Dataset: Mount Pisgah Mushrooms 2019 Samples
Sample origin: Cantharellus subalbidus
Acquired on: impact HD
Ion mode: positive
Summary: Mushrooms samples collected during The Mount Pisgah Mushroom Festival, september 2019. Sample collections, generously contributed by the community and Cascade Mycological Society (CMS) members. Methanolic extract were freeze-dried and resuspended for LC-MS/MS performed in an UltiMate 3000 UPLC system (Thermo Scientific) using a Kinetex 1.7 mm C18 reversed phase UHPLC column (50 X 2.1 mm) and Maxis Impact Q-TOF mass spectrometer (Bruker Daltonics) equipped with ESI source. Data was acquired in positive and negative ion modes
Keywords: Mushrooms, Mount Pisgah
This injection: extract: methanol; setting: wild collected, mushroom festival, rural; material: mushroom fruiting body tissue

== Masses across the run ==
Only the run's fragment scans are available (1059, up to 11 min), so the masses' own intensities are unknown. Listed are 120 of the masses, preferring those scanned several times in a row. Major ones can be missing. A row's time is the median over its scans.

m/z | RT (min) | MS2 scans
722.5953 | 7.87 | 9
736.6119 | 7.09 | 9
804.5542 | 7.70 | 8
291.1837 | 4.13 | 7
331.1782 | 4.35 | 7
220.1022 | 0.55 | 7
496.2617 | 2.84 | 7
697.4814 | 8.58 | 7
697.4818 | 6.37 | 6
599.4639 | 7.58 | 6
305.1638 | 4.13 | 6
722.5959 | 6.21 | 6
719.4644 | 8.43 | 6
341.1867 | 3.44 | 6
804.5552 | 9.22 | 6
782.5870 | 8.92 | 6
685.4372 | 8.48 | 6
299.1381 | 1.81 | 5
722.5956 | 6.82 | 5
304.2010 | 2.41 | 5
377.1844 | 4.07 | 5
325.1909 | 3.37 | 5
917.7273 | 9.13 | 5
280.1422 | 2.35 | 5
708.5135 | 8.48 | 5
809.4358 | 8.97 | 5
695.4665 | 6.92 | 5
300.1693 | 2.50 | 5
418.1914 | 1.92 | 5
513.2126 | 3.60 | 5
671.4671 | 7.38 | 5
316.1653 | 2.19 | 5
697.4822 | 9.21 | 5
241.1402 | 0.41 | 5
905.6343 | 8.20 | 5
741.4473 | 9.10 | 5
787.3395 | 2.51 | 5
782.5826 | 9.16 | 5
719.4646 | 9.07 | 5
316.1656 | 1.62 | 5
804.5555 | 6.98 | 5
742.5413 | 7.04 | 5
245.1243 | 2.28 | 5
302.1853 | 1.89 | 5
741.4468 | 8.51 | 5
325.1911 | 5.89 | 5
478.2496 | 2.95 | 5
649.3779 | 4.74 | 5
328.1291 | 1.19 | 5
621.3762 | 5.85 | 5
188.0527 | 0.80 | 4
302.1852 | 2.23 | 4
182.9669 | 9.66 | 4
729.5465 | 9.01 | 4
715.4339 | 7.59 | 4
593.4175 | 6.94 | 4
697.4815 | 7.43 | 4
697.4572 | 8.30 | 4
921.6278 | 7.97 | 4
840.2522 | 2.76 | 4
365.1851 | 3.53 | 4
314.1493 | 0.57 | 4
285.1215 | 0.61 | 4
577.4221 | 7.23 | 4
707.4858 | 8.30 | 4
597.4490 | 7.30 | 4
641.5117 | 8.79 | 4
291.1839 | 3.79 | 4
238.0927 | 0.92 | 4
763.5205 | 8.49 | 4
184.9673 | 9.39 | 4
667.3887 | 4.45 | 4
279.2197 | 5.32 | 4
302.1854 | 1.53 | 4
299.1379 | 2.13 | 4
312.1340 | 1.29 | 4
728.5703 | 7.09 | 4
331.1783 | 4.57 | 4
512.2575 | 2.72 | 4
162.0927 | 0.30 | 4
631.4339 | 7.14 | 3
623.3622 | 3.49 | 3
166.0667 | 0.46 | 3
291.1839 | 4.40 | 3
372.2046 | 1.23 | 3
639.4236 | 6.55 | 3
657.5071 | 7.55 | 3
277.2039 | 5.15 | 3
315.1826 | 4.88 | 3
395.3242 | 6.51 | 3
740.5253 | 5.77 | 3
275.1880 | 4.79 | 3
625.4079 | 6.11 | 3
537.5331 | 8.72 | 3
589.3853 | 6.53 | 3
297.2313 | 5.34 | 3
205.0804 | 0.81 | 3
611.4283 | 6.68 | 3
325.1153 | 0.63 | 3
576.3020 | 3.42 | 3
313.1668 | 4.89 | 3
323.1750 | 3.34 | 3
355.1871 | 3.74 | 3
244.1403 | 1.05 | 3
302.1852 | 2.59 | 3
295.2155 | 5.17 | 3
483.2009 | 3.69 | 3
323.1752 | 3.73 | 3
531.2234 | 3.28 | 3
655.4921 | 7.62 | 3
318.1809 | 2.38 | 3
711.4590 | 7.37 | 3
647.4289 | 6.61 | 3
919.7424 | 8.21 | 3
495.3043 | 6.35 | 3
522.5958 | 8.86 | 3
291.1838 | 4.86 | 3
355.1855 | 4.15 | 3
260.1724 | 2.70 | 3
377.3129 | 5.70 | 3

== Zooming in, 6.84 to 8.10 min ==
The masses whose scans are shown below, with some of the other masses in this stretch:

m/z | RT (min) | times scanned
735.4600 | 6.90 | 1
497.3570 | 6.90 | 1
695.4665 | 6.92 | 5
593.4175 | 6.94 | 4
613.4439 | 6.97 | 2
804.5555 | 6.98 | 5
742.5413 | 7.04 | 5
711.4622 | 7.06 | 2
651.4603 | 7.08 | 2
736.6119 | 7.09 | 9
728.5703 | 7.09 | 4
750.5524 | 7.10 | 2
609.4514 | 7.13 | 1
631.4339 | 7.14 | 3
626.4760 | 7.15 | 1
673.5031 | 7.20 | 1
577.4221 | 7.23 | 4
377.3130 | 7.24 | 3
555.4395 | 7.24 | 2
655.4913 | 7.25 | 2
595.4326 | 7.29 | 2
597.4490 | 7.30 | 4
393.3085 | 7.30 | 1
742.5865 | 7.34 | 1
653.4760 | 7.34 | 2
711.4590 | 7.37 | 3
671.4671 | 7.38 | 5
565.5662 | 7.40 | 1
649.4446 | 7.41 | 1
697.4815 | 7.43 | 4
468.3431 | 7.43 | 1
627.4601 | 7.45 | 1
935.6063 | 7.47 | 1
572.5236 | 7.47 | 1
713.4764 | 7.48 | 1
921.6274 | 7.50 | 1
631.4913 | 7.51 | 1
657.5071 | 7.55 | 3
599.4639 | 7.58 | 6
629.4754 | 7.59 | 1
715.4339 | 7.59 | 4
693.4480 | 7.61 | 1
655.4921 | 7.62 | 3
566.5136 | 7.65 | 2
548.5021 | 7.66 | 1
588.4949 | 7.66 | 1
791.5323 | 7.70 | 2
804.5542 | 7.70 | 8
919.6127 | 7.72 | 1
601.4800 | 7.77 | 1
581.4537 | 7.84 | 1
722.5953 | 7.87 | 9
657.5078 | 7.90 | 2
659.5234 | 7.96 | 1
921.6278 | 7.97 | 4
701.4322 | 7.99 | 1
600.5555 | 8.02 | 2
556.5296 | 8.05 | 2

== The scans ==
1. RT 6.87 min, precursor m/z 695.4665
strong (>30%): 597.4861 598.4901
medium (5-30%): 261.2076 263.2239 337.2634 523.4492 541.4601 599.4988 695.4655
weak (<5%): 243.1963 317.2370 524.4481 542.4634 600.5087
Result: Losses from the precursor: H3PO4 to 597.4861. Fragment formulas: 597.4861 C39H65O4+, 541.4601 C36H61O3+. Tentative composition C39H68O8P+.

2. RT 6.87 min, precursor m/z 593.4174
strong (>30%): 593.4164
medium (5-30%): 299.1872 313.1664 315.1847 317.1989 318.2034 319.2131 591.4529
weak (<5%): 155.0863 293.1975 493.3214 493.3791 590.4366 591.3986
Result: By mass alone: 155.0863 C12H11+. Tentative formulas, best first: C33H57N2O7+, score 0.26. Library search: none.

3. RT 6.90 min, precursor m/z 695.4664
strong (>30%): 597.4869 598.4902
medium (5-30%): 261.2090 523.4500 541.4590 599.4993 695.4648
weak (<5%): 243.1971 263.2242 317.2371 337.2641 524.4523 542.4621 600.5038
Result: Losses from the precursor: H3PO4 to 597.4869. Tentative composition C39H68O8P+.

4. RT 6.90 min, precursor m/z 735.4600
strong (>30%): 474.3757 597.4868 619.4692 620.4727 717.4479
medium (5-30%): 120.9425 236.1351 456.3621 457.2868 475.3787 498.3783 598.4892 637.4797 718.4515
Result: Losses from the precursor: H2O to 717.4479, H3PO4 to 637.4797. Tentative composition C39H69NaO9P+. A better scan would help confirm this.

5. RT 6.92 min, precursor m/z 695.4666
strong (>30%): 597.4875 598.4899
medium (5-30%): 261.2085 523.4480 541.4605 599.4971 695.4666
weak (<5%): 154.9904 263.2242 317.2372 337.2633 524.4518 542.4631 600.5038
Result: Losses from the precursor: H3PO4 to 597.4875. Tentative composition C39H68O8P+.

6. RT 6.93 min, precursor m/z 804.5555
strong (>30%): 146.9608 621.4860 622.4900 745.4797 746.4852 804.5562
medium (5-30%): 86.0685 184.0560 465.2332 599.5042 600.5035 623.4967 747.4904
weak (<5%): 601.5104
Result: Losses from the precursor: C3H9N to 745.4797. Tentatively the lipid PC 36:4 (C44H80NO8P, [M+Na]+). A better scan would help confirm this.

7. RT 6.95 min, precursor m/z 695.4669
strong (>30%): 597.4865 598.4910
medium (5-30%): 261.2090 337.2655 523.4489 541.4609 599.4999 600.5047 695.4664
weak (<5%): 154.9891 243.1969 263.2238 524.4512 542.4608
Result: Losses from the precursor: H3PO4 to 597.4865. Peaks explained: 597.4865 C39H65O4+, 541.4609 C36H61O3+, 154.9891 C6H4O3P+. Tentative composition C39H68O8P+.

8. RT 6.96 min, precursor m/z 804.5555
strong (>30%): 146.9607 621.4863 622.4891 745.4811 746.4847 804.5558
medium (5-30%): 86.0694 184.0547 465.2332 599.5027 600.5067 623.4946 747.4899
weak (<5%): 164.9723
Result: Losses from the precursor: C3H9N to 745.4811. Tentatively the lipid PC 36:4 (C44H80NO8P, [M+Na]+). A better scan would help confirm this.

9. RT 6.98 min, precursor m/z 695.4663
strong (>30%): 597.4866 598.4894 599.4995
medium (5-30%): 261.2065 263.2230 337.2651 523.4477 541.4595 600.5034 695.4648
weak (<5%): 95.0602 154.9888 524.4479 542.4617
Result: Losses from the precursor: H3PO4 to 597.4866. Tentative composition C39H68O8P+.

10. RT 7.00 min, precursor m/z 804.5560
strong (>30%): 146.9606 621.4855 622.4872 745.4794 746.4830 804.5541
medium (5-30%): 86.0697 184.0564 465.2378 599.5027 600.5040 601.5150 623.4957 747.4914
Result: Losses from the precursor: C3H9N to 745.4794. Tentatively the lipid PC 36:4 (C44H80NO8P, [M+Na]+). A better scan would help confirm this.

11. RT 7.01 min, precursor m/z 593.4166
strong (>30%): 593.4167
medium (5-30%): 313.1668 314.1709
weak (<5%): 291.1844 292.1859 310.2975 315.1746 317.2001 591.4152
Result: Tentative formulas, best first: C33H57N2O7+, score 0.31. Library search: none.

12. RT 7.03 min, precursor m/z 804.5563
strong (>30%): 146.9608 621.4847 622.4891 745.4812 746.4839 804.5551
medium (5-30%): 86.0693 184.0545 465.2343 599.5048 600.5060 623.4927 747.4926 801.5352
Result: Losses from the precursor: C3H9N to 745.4812. Tentatively the lipid PC 36:4 (C44H80NO8P, [M+Na]+). A better scan would help confirm this.

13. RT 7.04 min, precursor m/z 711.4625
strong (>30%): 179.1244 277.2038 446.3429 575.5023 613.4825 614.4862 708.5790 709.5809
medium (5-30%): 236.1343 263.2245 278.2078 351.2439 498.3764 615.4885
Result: Losses from the precursor: H3PO4 to 613.4825. No confident formula. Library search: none.

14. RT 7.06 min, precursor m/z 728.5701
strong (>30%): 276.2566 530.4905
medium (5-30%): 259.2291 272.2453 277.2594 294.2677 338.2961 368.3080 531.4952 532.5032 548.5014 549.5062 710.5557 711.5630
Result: Tentative composition C41H78NO9+. A better scan would help confirm this. Much of the strong signal is not assigned to this ion.

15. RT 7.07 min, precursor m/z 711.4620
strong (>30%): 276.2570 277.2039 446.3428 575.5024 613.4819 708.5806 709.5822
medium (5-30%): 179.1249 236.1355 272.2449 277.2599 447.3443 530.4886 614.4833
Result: Losses from the precursor: H3PO4 to 613.4819. No confident formula. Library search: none.

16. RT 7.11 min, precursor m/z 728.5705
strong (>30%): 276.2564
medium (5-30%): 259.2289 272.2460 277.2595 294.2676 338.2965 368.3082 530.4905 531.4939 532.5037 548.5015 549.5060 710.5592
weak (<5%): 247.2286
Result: Tentative composition C41H78NO9+. A better scan would help confirm this. Much of the strong signal is not assigned to this ion.

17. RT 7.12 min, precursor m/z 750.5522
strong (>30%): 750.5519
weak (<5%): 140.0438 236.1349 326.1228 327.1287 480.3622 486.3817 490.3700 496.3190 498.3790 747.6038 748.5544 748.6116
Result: Tentative composition C43H76NO9+. A better scan would help confirm this.

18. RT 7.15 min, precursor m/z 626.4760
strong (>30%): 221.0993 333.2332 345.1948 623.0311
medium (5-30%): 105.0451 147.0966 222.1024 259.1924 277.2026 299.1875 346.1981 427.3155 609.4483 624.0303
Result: Losses from the precursor: NH3 to 609.4483. By mass alone: 105.0451 C6H5N2+. No confident formula. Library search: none.

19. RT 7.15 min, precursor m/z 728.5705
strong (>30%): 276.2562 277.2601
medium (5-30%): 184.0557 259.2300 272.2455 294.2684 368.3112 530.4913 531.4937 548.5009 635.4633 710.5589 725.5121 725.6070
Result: Tentative composition C41H78NO9+. A better scan would help confirm this. Much of the strong signal is not assigned to this ion.

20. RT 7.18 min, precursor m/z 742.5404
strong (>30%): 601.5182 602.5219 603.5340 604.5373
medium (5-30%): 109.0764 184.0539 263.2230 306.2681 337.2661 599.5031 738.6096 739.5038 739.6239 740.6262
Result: phosphatidylethanolamine; PE 36:3; C41H76NO8P; [M+H]+. Sum composition; the individual chains are not resolved.

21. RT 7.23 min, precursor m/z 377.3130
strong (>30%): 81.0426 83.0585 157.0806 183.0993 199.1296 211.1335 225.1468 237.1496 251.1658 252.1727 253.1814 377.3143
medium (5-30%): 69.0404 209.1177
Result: No confident formula. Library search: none.

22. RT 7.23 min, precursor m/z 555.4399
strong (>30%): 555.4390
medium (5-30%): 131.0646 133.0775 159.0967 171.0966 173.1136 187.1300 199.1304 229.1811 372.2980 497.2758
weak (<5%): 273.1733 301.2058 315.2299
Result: No confident formula. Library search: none.

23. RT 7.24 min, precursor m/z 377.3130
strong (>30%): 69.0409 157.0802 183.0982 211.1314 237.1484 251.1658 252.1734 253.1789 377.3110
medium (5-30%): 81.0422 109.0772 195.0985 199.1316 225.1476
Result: No confident formula. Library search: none.

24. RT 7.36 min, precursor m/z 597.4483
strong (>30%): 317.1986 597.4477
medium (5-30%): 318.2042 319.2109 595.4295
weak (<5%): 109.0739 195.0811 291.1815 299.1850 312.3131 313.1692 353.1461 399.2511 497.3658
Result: Tentative formulas, best first: C33H61N2O7+, score 0.38. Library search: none.

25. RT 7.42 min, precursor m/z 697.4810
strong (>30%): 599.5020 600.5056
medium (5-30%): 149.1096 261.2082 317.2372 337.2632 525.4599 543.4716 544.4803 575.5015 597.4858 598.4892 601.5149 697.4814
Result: Assigned ions: 599.5020 C39H67O4+, 597.4858 C39H65O4+, 575.5015 C37H67O4+. Likely formula C39H69O8P ([M+H]+, ion C39H70O8P+).

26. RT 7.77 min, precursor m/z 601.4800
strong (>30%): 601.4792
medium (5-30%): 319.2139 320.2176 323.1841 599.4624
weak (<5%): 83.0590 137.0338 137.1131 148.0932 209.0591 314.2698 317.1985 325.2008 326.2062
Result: Tentative formulas, best first: C33H65N2O7+, score 0.37. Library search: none.

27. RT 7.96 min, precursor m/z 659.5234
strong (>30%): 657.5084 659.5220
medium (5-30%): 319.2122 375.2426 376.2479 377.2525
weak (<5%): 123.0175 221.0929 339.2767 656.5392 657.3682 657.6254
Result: Tentative composition C39H72NaO6+. A better scan would help confirm this.

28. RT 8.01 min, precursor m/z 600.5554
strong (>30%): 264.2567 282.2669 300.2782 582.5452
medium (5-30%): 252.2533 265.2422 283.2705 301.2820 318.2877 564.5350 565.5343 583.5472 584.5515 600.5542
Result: Losses from the precursor: H2O to 582.5452, 2 H2O to 564.5350. No confident formula. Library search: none.

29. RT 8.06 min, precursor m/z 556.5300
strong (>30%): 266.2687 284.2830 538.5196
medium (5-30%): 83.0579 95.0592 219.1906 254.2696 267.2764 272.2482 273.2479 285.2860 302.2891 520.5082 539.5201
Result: Losses from the precursor: H2O to 538.5196, 2 H2O to 520.5082. Tentative composition C34H70NO4+. This spectrum alone may not be enough to confirm it. Much of the strong signal is not assigned to this ion.

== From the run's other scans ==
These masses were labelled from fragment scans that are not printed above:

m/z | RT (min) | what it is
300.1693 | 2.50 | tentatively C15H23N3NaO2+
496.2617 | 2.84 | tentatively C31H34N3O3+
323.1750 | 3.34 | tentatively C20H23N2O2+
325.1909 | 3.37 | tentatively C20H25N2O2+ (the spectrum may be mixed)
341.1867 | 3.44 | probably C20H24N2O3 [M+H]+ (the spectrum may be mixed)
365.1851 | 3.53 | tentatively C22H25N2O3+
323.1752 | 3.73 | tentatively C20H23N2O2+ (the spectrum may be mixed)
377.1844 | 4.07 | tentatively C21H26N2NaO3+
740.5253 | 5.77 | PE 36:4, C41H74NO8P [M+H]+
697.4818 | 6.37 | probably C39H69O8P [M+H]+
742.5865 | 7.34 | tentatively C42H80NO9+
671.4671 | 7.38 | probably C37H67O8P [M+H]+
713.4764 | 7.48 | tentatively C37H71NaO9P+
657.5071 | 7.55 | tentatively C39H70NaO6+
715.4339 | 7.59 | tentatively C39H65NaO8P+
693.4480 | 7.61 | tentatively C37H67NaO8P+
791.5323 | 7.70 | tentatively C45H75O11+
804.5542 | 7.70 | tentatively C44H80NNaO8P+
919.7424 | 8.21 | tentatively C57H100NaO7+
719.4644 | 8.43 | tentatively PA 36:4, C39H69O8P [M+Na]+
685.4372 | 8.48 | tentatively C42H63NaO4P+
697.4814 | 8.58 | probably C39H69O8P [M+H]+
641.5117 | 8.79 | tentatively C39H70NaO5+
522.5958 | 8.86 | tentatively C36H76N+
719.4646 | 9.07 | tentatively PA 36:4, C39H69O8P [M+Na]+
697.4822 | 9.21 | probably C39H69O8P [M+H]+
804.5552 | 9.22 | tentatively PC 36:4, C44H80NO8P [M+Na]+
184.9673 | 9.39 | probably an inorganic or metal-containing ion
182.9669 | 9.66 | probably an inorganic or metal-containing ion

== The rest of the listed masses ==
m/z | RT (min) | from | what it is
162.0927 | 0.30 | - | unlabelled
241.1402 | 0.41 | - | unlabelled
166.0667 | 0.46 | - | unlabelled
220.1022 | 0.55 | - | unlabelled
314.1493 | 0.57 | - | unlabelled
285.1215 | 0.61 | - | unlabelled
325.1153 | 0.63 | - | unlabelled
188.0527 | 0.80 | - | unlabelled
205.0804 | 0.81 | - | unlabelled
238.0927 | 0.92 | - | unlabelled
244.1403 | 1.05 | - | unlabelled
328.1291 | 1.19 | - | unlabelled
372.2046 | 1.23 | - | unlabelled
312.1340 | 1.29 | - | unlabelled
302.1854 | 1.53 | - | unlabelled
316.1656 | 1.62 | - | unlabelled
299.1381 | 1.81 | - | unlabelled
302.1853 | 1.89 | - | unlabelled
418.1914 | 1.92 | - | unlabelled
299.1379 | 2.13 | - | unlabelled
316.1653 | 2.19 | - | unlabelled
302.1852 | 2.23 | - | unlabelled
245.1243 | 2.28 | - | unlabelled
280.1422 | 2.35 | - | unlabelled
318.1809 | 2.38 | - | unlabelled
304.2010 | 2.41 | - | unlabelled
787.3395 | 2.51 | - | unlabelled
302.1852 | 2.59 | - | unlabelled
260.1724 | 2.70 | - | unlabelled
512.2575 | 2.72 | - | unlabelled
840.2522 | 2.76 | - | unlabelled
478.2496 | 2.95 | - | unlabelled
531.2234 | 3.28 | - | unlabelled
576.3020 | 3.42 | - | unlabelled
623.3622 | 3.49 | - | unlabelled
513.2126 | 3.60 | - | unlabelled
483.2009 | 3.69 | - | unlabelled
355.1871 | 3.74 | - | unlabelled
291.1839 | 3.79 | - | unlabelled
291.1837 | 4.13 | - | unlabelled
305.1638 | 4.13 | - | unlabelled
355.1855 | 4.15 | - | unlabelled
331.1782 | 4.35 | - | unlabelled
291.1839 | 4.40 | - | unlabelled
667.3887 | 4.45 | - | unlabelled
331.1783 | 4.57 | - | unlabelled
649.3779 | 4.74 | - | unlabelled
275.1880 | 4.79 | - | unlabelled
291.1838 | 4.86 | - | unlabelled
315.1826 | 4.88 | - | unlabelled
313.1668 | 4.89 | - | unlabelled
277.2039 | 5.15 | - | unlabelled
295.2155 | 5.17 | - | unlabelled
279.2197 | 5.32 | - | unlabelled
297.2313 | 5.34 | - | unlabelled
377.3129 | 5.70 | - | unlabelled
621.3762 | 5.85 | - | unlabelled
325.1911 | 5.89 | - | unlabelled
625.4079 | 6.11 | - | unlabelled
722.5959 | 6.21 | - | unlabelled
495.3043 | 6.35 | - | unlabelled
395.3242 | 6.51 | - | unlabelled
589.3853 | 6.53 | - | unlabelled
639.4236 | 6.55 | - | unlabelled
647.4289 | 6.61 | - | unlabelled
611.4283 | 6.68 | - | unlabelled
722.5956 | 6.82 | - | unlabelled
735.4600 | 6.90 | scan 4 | tentatively C39H69NaO9P+
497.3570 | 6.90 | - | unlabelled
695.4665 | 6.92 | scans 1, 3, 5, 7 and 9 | tentatively C39H68O8P+
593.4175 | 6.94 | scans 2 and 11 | unlabelled
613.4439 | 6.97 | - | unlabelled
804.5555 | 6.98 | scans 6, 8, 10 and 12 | tentatively PC 36:4, C44H80NO8P [M+Na]+
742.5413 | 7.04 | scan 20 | PE 36:3, C41H76NO8P [M+H]+
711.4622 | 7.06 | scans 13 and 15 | unlabelled
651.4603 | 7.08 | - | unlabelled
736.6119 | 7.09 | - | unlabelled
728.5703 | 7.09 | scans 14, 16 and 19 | tentatively C41H78NO9+ (the spectrum may be mixed)
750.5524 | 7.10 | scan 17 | tentatively C43H76NO9+
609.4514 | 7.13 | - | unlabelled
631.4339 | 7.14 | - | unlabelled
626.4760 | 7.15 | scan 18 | unlabelled
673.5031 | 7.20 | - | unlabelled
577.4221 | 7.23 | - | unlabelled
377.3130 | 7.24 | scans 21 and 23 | unlabelled
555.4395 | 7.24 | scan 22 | unlabelled
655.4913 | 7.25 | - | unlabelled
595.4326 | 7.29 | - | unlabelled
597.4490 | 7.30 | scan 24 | unlabelled
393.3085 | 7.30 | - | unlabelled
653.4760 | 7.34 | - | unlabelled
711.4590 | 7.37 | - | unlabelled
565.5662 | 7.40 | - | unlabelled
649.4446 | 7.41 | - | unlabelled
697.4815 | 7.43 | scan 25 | probably C39H69O8P [M+H]+
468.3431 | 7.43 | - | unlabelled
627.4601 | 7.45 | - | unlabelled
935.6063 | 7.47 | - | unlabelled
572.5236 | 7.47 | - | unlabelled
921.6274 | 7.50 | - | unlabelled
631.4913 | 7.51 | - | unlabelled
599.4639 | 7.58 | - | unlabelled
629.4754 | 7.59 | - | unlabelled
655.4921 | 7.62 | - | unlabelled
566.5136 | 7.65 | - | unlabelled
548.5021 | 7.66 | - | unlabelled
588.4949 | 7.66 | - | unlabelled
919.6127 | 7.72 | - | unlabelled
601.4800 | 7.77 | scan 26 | unlabelled
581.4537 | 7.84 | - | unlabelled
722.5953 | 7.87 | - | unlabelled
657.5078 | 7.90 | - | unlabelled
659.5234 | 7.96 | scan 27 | tentatively C39H72NaO6+
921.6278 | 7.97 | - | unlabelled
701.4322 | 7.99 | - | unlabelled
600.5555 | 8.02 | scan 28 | unlabelled
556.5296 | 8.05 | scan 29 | tentatively C34H70NO4+ (the spectrum may be mixed)
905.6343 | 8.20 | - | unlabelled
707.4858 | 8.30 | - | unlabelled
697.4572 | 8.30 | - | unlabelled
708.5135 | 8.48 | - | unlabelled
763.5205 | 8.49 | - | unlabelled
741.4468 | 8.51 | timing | probably [M+2Na-H]+ of the molecule that gives 719.4644 (tentatively PA 36:4)
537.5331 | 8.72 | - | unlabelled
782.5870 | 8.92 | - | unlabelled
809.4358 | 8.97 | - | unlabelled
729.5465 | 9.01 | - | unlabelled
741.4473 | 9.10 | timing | probably [M+2Na-H]+ of the molecule that gives 719.4646 (tentatively PA 36:4)
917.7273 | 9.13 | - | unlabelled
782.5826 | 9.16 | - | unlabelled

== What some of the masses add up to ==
- At 8.43 min, 2 masses probably come from one molecule, tentatively PA 36:4 (C39H69O8P): 719.4644 [M+Na]+ and 741.4468 [M+2Na-H]+.
- At 9.07 min, 2 masses probably come from one molecule, tentatively PA 36:4 (C39H69O8P): 719.4646 [M+Na]+ and 741.4473 [M+2Na-H]+.